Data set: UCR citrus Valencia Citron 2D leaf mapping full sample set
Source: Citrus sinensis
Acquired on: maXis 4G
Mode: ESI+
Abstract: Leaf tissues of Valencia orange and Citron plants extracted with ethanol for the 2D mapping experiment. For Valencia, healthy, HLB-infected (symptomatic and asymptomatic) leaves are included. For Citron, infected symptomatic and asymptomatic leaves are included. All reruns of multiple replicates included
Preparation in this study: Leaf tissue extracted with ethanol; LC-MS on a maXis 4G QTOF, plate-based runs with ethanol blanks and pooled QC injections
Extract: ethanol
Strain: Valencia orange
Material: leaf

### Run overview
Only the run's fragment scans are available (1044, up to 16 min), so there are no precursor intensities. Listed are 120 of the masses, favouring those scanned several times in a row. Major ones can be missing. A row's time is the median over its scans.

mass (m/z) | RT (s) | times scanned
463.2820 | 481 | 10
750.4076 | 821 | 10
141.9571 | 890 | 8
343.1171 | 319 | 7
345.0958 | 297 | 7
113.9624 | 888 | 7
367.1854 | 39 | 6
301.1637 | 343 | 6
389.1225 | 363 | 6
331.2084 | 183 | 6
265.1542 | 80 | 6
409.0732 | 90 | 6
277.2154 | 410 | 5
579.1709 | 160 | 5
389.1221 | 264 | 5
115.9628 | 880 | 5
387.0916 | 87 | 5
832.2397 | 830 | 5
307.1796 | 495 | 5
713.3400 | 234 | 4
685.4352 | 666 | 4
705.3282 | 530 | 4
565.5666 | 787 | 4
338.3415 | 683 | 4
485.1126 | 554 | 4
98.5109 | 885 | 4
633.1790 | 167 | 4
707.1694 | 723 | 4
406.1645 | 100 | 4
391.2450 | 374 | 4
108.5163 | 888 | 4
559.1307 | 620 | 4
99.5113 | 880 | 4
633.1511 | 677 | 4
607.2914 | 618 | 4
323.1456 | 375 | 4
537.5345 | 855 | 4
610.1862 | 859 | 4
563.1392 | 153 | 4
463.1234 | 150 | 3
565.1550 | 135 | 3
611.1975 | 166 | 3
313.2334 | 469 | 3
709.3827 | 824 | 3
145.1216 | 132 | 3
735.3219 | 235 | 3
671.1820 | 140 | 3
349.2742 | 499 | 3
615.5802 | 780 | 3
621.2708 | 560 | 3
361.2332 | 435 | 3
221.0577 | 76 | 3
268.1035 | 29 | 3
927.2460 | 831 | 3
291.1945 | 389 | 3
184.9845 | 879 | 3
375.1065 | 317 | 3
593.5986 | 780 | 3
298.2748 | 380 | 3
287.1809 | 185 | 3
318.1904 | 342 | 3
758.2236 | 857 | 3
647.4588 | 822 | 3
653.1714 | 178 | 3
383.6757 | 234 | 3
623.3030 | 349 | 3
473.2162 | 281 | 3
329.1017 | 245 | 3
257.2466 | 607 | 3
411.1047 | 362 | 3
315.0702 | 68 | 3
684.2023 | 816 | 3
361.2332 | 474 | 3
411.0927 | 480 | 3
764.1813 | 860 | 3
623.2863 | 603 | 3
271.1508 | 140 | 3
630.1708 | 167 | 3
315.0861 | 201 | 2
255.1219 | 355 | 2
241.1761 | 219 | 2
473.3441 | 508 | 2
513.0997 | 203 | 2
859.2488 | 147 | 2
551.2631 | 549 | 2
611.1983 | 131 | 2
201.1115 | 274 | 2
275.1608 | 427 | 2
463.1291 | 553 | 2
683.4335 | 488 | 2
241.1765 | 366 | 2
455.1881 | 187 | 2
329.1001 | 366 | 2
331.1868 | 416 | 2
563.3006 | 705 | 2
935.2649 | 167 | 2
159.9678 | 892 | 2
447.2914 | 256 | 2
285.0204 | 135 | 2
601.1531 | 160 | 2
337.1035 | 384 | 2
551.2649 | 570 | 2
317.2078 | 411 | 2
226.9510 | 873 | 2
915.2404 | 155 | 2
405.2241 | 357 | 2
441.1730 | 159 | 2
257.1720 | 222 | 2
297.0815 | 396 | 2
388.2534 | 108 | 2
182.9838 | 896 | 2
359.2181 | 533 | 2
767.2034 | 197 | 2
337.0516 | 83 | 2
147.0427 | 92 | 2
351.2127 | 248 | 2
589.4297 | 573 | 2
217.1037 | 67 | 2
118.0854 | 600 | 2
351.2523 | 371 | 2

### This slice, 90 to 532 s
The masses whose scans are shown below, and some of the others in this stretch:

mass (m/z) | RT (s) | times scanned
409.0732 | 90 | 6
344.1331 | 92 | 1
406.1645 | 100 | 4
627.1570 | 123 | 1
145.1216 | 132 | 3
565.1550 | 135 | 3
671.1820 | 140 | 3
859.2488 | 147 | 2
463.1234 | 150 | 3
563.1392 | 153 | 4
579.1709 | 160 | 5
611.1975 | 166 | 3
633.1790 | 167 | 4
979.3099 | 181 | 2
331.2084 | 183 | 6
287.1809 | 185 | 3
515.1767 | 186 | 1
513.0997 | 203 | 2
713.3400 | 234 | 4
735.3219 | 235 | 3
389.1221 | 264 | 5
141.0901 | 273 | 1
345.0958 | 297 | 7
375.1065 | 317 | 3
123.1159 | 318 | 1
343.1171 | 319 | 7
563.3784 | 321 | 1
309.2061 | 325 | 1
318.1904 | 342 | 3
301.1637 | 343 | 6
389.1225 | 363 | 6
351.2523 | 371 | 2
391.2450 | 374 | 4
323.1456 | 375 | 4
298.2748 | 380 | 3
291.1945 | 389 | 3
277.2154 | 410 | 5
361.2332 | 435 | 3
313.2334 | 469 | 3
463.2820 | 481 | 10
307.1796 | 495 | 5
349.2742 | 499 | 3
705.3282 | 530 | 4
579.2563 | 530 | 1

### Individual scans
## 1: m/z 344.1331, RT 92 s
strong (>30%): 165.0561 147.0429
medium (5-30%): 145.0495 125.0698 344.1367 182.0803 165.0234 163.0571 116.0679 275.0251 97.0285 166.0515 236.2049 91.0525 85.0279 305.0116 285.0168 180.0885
The ion is C15H22NO8+. Class: Organooxygen compounds.
Assigned peaks: 344.1367 = precursor; 182.0803 = C9H12NO3+ (loss of C6H10O5); 147.0429 = C9H7O2+ (loss of C6H15NO6); 145.0495 = C6H9O4+ (loss of C9H13NO4); 97.0285 = C5H5O2+; 85.0279 = C4H5O2+

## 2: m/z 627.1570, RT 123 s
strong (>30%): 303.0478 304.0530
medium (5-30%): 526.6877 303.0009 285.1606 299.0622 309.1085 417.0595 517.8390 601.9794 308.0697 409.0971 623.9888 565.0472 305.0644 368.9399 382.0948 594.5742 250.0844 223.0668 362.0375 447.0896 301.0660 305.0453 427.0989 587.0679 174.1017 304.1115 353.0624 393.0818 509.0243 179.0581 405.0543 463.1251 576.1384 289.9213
The ion is C27H31O17+. Class: Flavonoids.
Assigned peaks: 447.0896 = C21H19O11+ (loss of C6H12O6); 427.0989 = C22H19O9+; 409.0971 = C15H21O13+; 393.0818 = C18H17O10+; 353.0624 = C19H13O7+; 305.0644 = C15H13O7+; 303.0478 = C15H11O7+; 299.0622 = C9H15O11+; 285.1606 = C22H21+

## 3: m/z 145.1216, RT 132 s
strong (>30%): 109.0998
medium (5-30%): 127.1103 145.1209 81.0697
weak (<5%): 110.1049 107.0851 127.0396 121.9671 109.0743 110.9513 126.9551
Likely formula C8H16O2 ([M+H]+, ion C8H17O2+).
Assigned peaks: 145.1209 = precursor; 127.1103 = C8H15O+ (loss of H2O); 109.0998 = C8H13+ (loss of 2 H2O); 81.0697 = C6H9+
Possible structures for C8H16O2 [M+H]+ (probability): 0.13 Tetrahydro-2,5-dimethyl-2H-pyranmethanol, CC1CCC(C)(CO)OC1; 0.87 none of these

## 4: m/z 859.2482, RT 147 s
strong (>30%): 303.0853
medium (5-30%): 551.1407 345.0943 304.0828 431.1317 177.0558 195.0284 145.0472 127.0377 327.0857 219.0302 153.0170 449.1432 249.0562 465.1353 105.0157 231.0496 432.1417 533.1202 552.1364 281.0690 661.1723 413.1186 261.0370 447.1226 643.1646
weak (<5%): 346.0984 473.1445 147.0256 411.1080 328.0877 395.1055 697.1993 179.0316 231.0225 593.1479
Likely formula C37H46O23 ([M+H]+, ion C37H47O23+). Class: Flavonoids.
Assigned peaks: 661.1723 = C31H33O16+ (loss of C6H14O7); 643.1646 = C24H35O20+; 533.1202 = C14H29O21+; 473.1445 = C24H25O10+; 449.1432 = C22H25O10+; 447.1226 = C29H19O5+; 431.1317 = C22H23O9+; 411.1080 = C22H19O8+; 345.0943 = C18H17O7+; 327.0857 = C18H15O6+; 303.0853 = C16H15O6+; 261.0370 = C13H9O6+; 231.0496 = C9H11O7+; 195.0284 = C9H7O5+; 153.0170 = C7H5O4+; 127.0377 = C6H7O3+

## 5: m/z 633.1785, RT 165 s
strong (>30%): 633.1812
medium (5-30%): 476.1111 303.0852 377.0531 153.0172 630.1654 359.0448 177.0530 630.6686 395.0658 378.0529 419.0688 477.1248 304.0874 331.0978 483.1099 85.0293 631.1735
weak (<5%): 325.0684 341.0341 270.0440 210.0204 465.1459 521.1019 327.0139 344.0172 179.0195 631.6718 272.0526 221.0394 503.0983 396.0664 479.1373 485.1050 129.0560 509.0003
[M+Na]+ of C28H34O15: Hesperidin, COc1ccc(C2CC(=O)c3c(O)cc(OC4OC(COC5OC(C)C(O)C(O)C5O)C(O)C(O)C4O)cc3O2)cc1O, or an isomer much like it. Class: Flavonoids.
Assigned peaks: 633.1812 = precursor; 485.1050 = C22H22NaO11+ (loss of C6H12O4); 477.1248 = C19H25O14+ (loss of C9H9NaO); 179.0195 = C5H7O7+; 153.0172 = C7H5O4+; 85.0293 = C4H5O2+
Possible structures for C28H34O15 [M+Na]+ (probability): 0.36 Hesperidin, COc1ccc(C2CC(=O)c3c(O)cc(OC4OC(COC5OC(C)C(O)C(O)C5O)C(O)C(O)C4O)cc3O2)cc1O; 0.11 Clematin, COc1cc(C2CC(=O)c3c(O)cc(OC4OC(COC5OC(C)C(O)C(O)C5O)C(O)C(O)C4O)cc3O2)ccc1O; 0.07 Neohesperidin, COc1ccc(C2CC(=O)c3c(O)cc(OC4OC(CO)C(O)C(O)C4OC4OC(C)C(O)C(O)C4O)cc3O2)cc1O; 0.05 COc1cc(C2CC(=O)c3c(O)cc(OC4OC(CO)C(O)C(O)C4OC4OC(C)C(O)C(O)C4O)cc3O2)ccc1O; 0.03 COc1ccc(C2CC(=O)c3c(O)cc(OC4OC(C(O)C5OC(C)C(O)C(O)C5O)C(O)C(O)C4O)cc3O2)cc1O; 0.38 none of these

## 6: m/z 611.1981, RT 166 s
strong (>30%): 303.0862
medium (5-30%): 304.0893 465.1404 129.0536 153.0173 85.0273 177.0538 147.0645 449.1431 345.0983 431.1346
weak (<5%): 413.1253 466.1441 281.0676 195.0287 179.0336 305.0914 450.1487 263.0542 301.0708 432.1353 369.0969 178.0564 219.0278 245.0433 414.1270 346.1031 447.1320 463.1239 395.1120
Elutes with scan 5, and together they fit one molecule, C28H34O15, as [M+Na]+ there and [M+H]+ here. Level 2: Hesperidin | C28H34O15 | [M+H]+ | COc1ccc(C2CC(=O)c3c(O)cc(OC4OC(COC5OC(C)C(O)C(O)C5O)C(O)C(O)C4O)cc3O2)cc1O Ambiguous: 7-[(2-O-alpha-L-Rhamnopyranosyl-beta-D-glucopyranosyl)oxy]-4',5-dihydroxy-3'-methoxyflavanone (COc1cc(C2CC(=O)c3c(O)cc(OC4OC(CO)C(O)C(O)C4OC4OC(C)C(O)C(O)C4O)cc3O2)ccc1O) fits too.
Assigned peaks: 465.1404 = C22H25O11+ (loss of C6H10O4); 449.1431 = C22H25O10+ (loss of C6H10O5); 447.1320 = C15H27O15+ (loss of C13H8); 431.1346 = C22H23O9+ (loss of C6H12O6); 369.0969 = C20H17O7+; 345.0983 = C18H17O7+; 303.0862 = C16H15O6+; 263.0542 = C13H11O6+; 245.0433 = C13H9O5+; 219.0278 = C11H7O5+; 195.0287 = C9H7O5+; 179.0336 = C9H7O4+; 177.0538 = C10H9O3+; 153.0173 = C7H5O4+; 147.0645 = C6H11O4+; 129.0536 = C6H9O3+; 85.0273 = C4H5O2+

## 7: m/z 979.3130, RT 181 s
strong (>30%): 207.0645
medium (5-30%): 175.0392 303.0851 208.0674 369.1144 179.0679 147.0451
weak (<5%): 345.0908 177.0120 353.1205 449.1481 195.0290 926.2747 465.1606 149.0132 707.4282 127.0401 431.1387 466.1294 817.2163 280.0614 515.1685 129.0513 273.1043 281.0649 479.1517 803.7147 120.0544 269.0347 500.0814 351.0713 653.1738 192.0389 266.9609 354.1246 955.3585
Likely formula C45H54O24 ([M+H]+, ion C45H55O24+).
Assigned peaks: 449.1481 = C15H29O15+; 369.1144 = C17H21O9+; 353.1205 = C17H21O8+; 345.0908 = C25H13O2+; 303.0851 = C16H15O6+; 207.0645 = C11H11O4+; 195.0290 = C9H7O5+; 175.0392 = C10H7O3+

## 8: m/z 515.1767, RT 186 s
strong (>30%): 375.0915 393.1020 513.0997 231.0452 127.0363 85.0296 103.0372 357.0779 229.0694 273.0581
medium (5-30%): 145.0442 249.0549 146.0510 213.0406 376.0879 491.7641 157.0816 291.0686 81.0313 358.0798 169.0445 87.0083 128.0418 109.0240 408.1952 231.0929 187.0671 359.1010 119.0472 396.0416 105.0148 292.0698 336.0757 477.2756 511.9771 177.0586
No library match. No formula scored well.

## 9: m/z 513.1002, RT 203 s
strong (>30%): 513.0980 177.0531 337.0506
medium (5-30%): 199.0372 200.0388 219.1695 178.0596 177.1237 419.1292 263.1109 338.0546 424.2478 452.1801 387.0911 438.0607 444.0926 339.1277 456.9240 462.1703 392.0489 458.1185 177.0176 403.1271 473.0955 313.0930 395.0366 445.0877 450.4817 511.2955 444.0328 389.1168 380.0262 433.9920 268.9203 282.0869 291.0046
The ion is C23H22NaO12+.
Assigned peaks: 513.0980 = precursor; 313.0930 = C14H17O8+; 177.0176 = C9H5O4+

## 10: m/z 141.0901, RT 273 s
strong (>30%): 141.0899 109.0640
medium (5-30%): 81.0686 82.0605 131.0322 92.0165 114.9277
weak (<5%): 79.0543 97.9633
The ion is C8H13O2+.
Assigned peaks: 141.0899 = precursor; 109.0640 = C7H9O+ (loss of CH4O); 81.0686 = C6H9+ (loss of C2H4O2); 79.0543 = C6H7+ (loss of C2H6O2)
Possible structures for C8H12O2 [M+H]+ (probability): 0.18 2-methoxy-3-methylcyclohex-2-en-1-one, COC1=C(C)CCCC1=O; 0.07 2-methoxy-5-methylcyclohexa-1,5-dien-1-ol, COC1=C(O)C=C(C)CC1; 0.03 3-methoxy-5,5-dimethylcyclopent-2-en-1-one, COC1=CC(=O)C(C)(C)C1; 0.72 none of these

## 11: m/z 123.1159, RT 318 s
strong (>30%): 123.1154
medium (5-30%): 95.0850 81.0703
The ion is C9H15+. This scan alone may not settle the call.
Assigned peaks: 123.1154 = precursor; 95.0850 = C7H11+ (loss of C2H4); 81.0703 = C6H9+ (loss of C3H6)

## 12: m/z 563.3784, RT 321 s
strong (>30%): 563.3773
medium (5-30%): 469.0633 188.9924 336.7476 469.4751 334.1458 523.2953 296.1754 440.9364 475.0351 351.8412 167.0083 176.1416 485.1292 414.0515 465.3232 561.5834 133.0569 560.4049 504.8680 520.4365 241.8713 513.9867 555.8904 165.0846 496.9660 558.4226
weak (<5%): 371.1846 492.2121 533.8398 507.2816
The ion is C27H56NaO10+. Another ion of the same compound would help confirm this.

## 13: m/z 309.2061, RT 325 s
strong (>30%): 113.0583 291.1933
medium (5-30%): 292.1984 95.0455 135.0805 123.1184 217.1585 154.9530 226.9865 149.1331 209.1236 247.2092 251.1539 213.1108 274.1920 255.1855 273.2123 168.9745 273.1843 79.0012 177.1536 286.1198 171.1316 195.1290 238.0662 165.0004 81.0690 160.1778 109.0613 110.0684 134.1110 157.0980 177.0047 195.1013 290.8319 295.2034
The ion is C18H29O4+.
Assigned peaks: 291.1933 = C18H27O3+ (loss of H2O); 273.1843 = C18H25O2+ (loss of 2 H2O); 217.1585 = C15H21O+ (loss of C3H8O3); 213.1108 = C11H17O4+ (loss of C7H12); 195.1013 = C11H15O3+ (loss of C7H14O); 149.1331 = C11H17+ (loss of C7H12O4); 135.0805 = C9H11O+ (loss of C9H18O3); 113.0583 = C6H9O2+ (loss of C12H20O2); 81.0690 = C6H9+

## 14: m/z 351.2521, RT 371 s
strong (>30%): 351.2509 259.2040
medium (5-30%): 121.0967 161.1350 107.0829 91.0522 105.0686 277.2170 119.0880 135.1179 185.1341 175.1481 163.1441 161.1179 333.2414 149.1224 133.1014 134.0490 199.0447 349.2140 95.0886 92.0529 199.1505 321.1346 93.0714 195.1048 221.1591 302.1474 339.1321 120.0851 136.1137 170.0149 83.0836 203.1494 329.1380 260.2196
The ion is C21H35O4+.
Assigned peaks: 351.2509 = precursor; 333.2414 = C21H33O3+ (loss of H2O); 277.2170 = C18H29O2+ (loss of C3H6O2); 259.2040 = C18H27O+ (loss of C3H8O3); 175.1481 = C13H19+ (loss of C8H16O4); 161.1179 = C8H17O3+ (loss of C13H18O); 133.1014 = C10H13+; 105.0686 = C8H9+

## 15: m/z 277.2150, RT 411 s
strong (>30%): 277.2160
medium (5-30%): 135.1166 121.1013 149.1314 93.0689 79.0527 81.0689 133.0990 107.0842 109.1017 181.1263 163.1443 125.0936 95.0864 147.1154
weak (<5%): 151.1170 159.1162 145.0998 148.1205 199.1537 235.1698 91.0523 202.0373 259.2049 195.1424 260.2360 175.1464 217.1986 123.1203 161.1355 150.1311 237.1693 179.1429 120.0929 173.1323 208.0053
The ion is C18H29O2+.
Assigned peaks: 277.2160 = precursor; 259.2049 = C18H27O+ (loss of H2O); 235.1698 = C15H23O2+ (loss of C3H6); 179.1429 = C12H19O+ (loss of C6H10O); 175.1464 = C13H19+ (loss of C5H10O2); 173.1323 = C13H17+ (loss of C5H12O2); 159.1162 = C12H15+ (loss of C6H14O2); 149.1314 = C11H17+ (loss of C7H12O2); 147.1154 = C11H15+ (loss of C7H14O2); 145.0998 = C11H13+ (loss of C7H16O2); 135.1166 = C10H15+ (loss of C8H14O2); 121.1013 = C9H13+ (loss of C9H16O2); 109.1017 = C8H13+ (loss of C10H16O2); 107.0842 = C8H11+ (loss of C10H18O2); 95.0864 = C7H11+ (loss of C11H18O2); 93.0689 = C7H9+ (loss of C11H20O2); 81.0689 = C6H9+ (loss of C12H20O2); 79.0527 = C6H7+ (loss of C12H22O2)

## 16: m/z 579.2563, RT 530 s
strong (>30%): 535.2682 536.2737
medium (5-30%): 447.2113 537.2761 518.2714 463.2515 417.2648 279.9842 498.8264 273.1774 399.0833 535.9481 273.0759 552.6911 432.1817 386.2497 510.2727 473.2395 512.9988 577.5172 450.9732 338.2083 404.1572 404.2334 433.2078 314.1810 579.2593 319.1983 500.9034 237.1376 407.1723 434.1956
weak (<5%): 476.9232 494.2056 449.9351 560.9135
Ion formula probably C31H40NaO9+.
Assigned peaks: 579.2593 = precursor; 535.2682 = C30H40NaO7+ (loss of CO2); 447.2113 = C26H32NaO5+ (loss of C5H8O4); 417.2648 = C25H37O5+ (loss of C6H3NaO4); 407.1723 = C21H27O8+ (loss of C10H13NaO); 273.0759 = C15H13O5+

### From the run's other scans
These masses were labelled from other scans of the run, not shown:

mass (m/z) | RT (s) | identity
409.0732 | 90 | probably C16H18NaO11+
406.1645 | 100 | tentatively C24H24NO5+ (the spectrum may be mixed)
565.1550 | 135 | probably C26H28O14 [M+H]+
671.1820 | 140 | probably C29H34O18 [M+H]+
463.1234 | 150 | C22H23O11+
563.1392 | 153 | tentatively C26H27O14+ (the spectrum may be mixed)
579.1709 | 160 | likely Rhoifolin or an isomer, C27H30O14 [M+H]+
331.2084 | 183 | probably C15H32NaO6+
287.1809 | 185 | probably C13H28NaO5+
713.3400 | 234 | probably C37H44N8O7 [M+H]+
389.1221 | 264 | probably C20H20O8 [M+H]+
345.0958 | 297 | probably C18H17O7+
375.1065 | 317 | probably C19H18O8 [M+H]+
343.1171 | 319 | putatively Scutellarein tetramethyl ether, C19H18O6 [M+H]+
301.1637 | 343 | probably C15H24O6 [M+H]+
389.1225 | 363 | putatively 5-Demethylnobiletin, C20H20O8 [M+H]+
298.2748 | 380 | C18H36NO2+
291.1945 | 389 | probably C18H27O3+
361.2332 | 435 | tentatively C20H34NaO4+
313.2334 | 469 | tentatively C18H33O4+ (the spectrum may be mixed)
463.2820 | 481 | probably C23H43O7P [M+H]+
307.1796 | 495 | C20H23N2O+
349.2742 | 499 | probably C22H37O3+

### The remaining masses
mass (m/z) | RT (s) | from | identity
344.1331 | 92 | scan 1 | C15H22NO8+
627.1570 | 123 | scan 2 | C27H31O17+
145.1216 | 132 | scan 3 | probably C8H16O2 [M+H]+
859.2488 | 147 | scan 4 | probably C37H46O23 [M+H]+
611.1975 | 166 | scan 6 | putatively Hesperidin or an isomer, C28H34O15 [M+H]+
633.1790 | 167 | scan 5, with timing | probably [M+Na]+ of the molecule that gives 611.1975 (putatively Hesperidin or an isomer)
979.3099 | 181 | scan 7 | probably C45H54O24 [M+H]+
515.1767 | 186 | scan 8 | unlabelled
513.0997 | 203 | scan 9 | C23H22NaO12+
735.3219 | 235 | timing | probably [M+Na]+ of the molecule that gives 713.3400 (C37H44N8O7)
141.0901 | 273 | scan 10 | C8H13O2+
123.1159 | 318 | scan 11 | probably C9H15+
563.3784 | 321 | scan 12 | probably C27H56NaO10+
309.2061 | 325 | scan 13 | C18H29O4+
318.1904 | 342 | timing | probably [M+NH4]+ of the molecule that gives 301.1637 (C15H24O6)
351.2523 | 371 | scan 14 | C21H35O4+
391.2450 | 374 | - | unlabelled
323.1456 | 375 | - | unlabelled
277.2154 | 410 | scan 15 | C18H29O2+
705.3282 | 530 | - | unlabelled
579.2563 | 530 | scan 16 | tentatively C31H40NaO9+

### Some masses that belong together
- At 166 s, 2 masses probably come from one molecule, putatively Hesperidin or an isomer (C28H34O15): 611.1975 [M+H]+ and 633.1790 [M+Na]+.
- At 234 s, 2 masses probably come from one molecule, C37H44N8O7: 713.3400 [M+H]+ and 735.3219 [M+Na]+.
- At 343 s, 2 masses probably come from one molecule, C15H24O6: 301.1637 [M+H]+ and 318.1904 [M+NH4]+.